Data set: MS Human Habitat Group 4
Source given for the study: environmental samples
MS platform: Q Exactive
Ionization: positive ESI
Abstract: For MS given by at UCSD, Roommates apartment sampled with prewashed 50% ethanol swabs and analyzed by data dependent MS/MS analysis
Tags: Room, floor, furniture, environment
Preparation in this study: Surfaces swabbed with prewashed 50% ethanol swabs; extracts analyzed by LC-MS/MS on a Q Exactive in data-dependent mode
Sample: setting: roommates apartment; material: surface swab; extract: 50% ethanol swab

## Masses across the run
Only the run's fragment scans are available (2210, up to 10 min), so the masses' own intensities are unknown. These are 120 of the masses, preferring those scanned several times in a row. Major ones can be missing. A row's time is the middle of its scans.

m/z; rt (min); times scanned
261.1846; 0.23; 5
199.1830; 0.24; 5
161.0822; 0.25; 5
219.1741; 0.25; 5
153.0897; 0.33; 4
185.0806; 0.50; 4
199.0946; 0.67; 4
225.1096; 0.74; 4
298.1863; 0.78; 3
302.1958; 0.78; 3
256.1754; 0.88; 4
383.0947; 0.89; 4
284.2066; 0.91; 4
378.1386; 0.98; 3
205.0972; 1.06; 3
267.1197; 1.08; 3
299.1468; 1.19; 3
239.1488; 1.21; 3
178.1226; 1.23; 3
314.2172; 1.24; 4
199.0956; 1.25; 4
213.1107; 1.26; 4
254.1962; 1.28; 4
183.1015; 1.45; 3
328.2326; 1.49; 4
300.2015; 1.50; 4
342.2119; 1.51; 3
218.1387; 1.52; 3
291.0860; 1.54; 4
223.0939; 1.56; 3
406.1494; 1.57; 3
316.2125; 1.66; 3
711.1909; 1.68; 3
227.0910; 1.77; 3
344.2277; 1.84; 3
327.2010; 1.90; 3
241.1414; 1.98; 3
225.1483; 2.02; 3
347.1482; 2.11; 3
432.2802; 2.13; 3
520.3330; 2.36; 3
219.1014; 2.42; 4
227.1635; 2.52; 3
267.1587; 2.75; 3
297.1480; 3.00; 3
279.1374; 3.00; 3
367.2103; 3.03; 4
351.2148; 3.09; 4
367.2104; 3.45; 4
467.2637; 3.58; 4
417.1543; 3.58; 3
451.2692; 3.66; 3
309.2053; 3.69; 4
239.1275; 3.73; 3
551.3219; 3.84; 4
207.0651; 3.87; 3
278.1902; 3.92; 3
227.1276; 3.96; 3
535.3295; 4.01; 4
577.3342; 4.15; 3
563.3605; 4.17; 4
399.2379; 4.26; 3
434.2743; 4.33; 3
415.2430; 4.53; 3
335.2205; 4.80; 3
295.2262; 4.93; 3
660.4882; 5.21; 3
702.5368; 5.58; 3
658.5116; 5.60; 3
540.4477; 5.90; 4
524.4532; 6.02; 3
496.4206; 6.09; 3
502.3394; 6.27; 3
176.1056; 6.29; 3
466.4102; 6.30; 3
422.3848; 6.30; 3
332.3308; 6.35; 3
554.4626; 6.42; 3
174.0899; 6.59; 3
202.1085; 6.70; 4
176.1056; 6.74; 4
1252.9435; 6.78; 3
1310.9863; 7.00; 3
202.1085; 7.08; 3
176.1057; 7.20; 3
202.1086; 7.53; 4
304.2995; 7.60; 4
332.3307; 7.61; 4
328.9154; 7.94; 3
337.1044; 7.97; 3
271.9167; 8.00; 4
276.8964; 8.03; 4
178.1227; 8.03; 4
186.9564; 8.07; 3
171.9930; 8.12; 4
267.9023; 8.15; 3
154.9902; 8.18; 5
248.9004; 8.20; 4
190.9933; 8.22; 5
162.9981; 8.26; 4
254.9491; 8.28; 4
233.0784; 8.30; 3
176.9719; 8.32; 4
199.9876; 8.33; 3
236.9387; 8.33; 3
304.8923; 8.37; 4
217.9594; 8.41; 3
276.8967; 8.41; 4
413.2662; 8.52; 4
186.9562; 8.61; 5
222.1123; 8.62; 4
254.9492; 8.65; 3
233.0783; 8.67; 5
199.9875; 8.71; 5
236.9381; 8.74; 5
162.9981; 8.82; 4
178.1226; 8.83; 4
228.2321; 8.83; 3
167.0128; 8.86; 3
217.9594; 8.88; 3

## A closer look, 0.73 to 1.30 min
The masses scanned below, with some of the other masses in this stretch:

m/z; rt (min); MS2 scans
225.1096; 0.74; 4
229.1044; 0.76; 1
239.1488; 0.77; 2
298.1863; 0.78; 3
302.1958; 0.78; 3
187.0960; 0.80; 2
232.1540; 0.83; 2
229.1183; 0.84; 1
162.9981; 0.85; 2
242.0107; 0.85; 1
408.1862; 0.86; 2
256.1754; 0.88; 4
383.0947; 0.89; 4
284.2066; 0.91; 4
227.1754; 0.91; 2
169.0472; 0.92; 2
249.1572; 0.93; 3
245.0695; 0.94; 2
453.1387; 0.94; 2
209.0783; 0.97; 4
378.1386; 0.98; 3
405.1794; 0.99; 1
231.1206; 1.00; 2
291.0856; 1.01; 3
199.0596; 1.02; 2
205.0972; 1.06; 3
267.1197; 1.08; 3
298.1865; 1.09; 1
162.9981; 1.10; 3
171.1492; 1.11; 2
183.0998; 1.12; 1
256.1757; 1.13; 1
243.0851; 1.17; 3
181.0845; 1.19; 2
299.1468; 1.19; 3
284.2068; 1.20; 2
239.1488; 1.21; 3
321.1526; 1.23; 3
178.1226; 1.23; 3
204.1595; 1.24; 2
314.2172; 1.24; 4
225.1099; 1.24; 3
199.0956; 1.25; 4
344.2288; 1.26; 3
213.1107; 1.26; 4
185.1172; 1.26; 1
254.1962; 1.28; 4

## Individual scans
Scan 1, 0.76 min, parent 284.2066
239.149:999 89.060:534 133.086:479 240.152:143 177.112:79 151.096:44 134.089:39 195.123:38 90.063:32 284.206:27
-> [M+NH4]+ of C12H26O6; best candidate, uncertain: 3,6,9,12,15-Pentaoxaheptadecan-1-ol, CCOCCOCCOCCOCCOCCO. (p = 0.55).
Chance of each structure for C12H26O6 [M+NH4]+:
  3,6,9,12,15-Pentaoxaheptadecan-1-ol, CCOCCOCCOCCOCCOCCO (0.55)
  something else (0.45)
Peak formulas, by exact mass:
  89.060 = C4H9O2+
  151.096 = C6H15O4+
  239.149 = C10H23O6+ (loss of C2H7N)
  284.206 = C12H30NO6+ (precursor)

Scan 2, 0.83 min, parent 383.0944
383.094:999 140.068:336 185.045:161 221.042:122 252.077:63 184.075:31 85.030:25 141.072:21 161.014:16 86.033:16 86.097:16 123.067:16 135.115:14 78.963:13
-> Ion formula C15H20NaO10+; adduct and structure open. (p = 0.99).
Peak formulas, by exact mass:
  185.045 = C8H9O5+
  221.042 = C9H10NaO5+
  383.094 = C15H20NaO10+ (precursor)

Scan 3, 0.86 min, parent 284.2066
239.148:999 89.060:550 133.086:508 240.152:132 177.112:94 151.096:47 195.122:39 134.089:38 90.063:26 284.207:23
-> [M+NH4]+ of C12H26O6; best candidate, uncertain: 3,6,9,12,15-Pentaoxaheptadecan-1-ol, CCOCCOCCOCCOCCOCCO. (p = 0.55). Likely class: Organooxygen compounds.
Chance of each structure for C12H26O6 [M+NH4]+:
  3,6,9,12,15-Pentaoxaheptadecan-1-ol, CCOCCOCCOCCOCCOCCO (0.55)
  something else (0.45)
Peak formulas, by exact mass:
  89.060 = C4H9O2+
  151.096 = C6H15O4+
  239.148 = C10H23O6+ (loss of C2H7N)
  284.207 = C12H30NO6+ (precursor)

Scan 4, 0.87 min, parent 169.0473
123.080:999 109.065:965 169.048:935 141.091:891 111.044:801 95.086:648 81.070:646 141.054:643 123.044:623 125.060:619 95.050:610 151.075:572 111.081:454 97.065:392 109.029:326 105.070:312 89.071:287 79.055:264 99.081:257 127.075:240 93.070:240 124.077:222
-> Ion formula probably C6H10NaO4+. A better scan would help confirm this. Some main peaks are unassigned, so the spectrum may be mixed.

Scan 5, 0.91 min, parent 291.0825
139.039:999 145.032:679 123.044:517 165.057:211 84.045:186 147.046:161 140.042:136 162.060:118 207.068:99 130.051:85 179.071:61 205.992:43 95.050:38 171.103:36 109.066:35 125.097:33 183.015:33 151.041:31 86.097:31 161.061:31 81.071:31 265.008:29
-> By mass alone: 123.044 C7H7O2+, 84.045 C4H6NO+. Often a marker: 84.045 (glutamate or glutamine fragment); isomers are possible.

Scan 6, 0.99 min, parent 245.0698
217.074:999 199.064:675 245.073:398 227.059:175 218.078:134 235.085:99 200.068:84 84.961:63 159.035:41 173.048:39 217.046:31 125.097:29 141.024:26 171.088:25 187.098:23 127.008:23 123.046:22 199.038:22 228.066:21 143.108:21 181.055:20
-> Likely metal adduct ion. (p = 0.85)

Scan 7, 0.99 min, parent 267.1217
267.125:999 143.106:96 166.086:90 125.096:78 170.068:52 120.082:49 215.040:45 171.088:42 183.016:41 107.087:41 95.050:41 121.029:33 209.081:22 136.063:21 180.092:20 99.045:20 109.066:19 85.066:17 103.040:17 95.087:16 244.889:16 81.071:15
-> By mass alone: 171.088 C6H11N4O2+, 125.096 C8H13O+.

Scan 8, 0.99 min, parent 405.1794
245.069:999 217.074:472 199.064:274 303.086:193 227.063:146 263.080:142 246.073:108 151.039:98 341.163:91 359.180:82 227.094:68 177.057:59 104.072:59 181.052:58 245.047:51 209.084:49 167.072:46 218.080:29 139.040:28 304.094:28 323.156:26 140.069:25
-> Tentative formulas, best first: C16H29N4O6S+, score 0.08.

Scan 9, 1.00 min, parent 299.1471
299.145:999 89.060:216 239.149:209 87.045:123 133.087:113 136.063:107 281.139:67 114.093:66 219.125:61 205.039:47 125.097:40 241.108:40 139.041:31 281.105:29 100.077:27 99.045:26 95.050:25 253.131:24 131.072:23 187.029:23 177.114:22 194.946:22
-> By mass alone: 125.097 C8H13O+, 89.060 C4H9O2+, 87.045 C4H7O2+. Often a marker: 89.060 (polyethylene glycol unit); isomers are possible.

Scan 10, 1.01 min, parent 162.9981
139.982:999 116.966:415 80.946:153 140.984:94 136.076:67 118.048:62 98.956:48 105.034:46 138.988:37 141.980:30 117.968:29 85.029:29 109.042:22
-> Likely inorganic or metal-containing ion. (p = 0.80)

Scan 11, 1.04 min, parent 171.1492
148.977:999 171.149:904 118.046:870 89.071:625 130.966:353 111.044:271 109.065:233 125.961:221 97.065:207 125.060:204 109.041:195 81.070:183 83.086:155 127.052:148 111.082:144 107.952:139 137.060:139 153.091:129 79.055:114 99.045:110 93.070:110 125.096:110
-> Ion formula probably C9H19N2O+. This spectrum alone may not be enough to confirm it. Some main peaks are unassigned, so the spectrum may be mixed.

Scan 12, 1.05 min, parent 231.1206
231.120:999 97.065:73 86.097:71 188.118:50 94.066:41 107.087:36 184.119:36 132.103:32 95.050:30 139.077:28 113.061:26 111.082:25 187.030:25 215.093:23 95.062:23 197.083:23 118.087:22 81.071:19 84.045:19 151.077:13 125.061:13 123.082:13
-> By mass alone: 94.066 C6H8N+, 86.097 C5H12N+. Often a marker: 86.097 (leucine or isoleucine immonium); isomers are possible.

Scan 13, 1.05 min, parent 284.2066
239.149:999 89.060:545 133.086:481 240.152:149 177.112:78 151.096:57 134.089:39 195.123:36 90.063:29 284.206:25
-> [M+NH4]+ of C12H26O6; best candidate, uncertain: 3,6,9,12,15-Pentaoxaheptadecan-1-ol, CCOCCOCCOCCOCCOCCO. (p = 0.55).
Chance of each structure for C12H26O6 [M+NH4]+:
  3,6,9,12,15-Pentaoxaheptadecan-1-ol, CCOCCOCCOCCOCCOCCO (0.55)
  something else (0.45)
Peak formulas, by exact mass:
  89.060 = C4H9O2+
  151.096 = C6H15O4+
  239.149 = C10H23O6+ (loss of C2H7N)
  284.206 = C12H30NO6+ (precursor)

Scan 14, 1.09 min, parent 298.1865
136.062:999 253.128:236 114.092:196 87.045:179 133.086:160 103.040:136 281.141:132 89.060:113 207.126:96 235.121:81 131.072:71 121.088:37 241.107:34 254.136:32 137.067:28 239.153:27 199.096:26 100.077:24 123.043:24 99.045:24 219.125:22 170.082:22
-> Ion formula probably C12H28NO7+. A better scan would help confirm this.

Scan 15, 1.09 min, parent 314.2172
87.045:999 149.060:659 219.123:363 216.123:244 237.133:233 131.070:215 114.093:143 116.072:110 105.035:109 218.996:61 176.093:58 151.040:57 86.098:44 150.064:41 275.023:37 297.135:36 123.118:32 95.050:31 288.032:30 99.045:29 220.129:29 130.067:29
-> Ion formula probably C13H32NO7+. A better scan would help confirm this. (p = 0.69).
Peak formulas, by exact mass:
  87.045 = C4H7O2+
  131.070 = C6H11O3+
  149.060 = C9H9O2+
  216.123 = C10H18NO4+
  219.123 = C10H19O5+
  237.133 = C10H21O6+

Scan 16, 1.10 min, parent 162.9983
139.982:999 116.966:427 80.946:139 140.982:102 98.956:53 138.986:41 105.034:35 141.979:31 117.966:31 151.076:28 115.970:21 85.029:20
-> Likely inorganic or metal-containing ion. (p = 0.80)

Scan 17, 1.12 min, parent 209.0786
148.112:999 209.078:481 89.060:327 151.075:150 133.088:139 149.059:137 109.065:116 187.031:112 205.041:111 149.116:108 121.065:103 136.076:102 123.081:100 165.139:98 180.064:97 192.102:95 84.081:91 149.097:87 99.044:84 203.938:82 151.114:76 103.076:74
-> Ion formula probably C9H14NaO4+. A better scan would help confirm this. Some main peaks are unassigned, so the spectrum may be mixed.

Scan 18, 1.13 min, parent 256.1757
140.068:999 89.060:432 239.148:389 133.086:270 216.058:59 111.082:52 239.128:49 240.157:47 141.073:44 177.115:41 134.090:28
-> Ion formula probably C10H26NO6+. This ion alone may not settle the call. (p = 0.80).
Peak formulas, by exact mass:
  89.060 = C4H9O2+
  239.148 = C10H23O6+ (loss of NH3)

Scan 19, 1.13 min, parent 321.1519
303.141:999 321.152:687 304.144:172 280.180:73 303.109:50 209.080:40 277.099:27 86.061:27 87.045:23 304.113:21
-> Mass differences fit H2O to 303.141. Tentative formulas, best first: C18H25O3S+, score 0.08.

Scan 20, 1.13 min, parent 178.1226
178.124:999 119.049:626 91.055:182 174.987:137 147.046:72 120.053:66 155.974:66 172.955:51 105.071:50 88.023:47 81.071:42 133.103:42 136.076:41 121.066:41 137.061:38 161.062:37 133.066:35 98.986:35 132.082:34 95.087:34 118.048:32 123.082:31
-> Mass differences fit C3H9N to 119.049. By mass alone: 136.076 C8H10NO+, 91.055 C7H7+. Often a marker: 91.055 (benzyl or tropylium); isomers are possible. Tentative formulas, best first: C11H16NO+, score 0.09.

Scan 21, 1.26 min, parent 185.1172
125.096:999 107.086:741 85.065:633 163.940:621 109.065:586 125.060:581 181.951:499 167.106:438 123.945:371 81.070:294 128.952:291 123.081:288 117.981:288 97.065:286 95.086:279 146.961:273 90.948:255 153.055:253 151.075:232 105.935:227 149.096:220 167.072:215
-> C10H17O3+; most likely C10H16O3 as [M+H]+. No structure assigned. (p = 0.88).
Chance of each structure for C10H16O3 [M+H]+:
  3-isopropenyl-6-oxoheptanoic acid, C=C(C)C(CCC(C)=O)CC(=O)O (0.14)
  something else (0.86)
Peak formulas, by exact mass:
  81.070 = C6H9+
  85.065 = C5H9O+
  95.086 = C7H11+ (loss of C3H6O3)
  97.065 = C6H9O+ (loss of C4H8O2)
  107.086 = C8H11+ (loss of C2H6O3)
  109.065 = C7H9O+ (loss of C3H8O2)
  123.081 = C8H11O+ (loss of C2H6O2)
  125.060 = C7H9O2+ (loss of C3H8O)
  125.096 = C8H13O+ (loss of C2H4O2)
  149.096 = C10H13O+ (loss of 2 H2O)
  151.075 = C9H11O2+
  167.106 = C10H15O2+ (loss of H2O)

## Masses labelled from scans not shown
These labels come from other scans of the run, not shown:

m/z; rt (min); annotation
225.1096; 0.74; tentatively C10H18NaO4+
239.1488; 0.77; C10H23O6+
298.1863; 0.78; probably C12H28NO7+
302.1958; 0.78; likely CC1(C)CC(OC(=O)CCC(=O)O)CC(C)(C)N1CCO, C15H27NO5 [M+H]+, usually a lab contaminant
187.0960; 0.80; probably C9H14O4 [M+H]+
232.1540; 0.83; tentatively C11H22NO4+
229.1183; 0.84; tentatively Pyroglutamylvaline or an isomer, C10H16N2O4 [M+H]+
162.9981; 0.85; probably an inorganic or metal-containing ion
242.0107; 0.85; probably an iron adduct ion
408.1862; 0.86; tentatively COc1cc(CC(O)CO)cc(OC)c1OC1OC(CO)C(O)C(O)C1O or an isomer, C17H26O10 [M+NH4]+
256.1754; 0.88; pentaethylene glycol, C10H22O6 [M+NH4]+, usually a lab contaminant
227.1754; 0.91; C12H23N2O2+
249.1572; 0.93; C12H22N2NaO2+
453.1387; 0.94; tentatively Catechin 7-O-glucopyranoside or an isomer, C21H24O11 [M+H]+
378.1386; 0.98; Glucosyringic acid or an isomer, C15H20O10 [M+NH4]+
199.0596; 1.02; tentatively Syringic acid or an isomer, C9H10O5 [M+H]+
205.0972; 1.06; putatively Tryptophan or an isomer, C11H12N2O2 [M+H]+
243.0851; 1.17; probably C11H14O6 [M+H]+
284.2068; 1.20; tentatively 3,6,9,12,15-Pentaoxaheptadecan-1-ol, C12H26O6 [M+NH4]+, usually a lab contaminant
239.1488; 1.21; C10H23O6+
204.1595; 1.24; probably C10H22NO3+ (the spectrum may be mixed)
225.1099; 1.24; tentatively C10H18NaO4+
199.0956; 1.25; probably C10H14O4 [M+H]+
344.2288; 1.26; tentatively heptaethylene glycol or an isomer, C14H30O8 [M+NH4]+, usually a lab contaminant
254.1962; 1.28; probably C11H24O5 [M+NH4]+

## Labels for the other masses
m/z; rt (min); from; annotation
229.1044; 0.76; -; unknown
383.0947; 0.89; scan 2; C15H20NaO10+
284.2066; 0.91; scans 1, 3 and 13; tentatively 3,6,9,12,15-Pentaoxaheptadecan-1-ol, C12H26O6 [M+NH4]+, usually a lab contaminant
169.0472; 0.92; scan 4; tentatively C6H10NaO4+ (the spectrum may be mixed)
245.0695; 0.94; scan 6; probably a metal adduct ion
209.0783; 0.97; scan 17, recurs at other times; tentatively C9H14NaO4+ (the spectrum may be mixed) (perhaps background, or a peak's tail)
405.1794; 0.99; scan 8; unknown
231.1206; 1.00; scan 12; unknown
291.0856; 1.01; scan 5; unknown
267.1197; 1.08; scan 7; unknown
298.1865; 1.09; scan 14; tentatively C12H28NO7+
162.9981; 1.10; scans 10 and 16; probably an inorganic or metal-containing ion
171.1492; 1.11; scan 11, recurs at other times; tentatively C9H19N2O+ (the spectrum may be mixed) (perhaps background, or a peak's tail)
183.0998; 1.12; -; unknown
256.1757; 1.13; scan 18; tentatively C10H26NO6+
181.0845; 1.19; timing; probably [M+H-H2O]+ of the molecule that gives 199.0956 (C10H14O4)
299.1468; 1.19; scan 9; unknown
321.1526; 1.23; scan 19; unknown
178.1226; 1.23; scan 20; unknown
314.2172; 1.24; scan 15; tentatively C13H32NO7+
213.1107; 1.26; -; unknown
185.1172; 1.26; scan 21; probably C10H16O3 [M+H]+

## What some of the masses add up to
- At 1.25 min, 2 masses probably come from one molecule, C10H14O4: 199.0956 [M+H]+ and 181.0845 [M+H-H2O]+.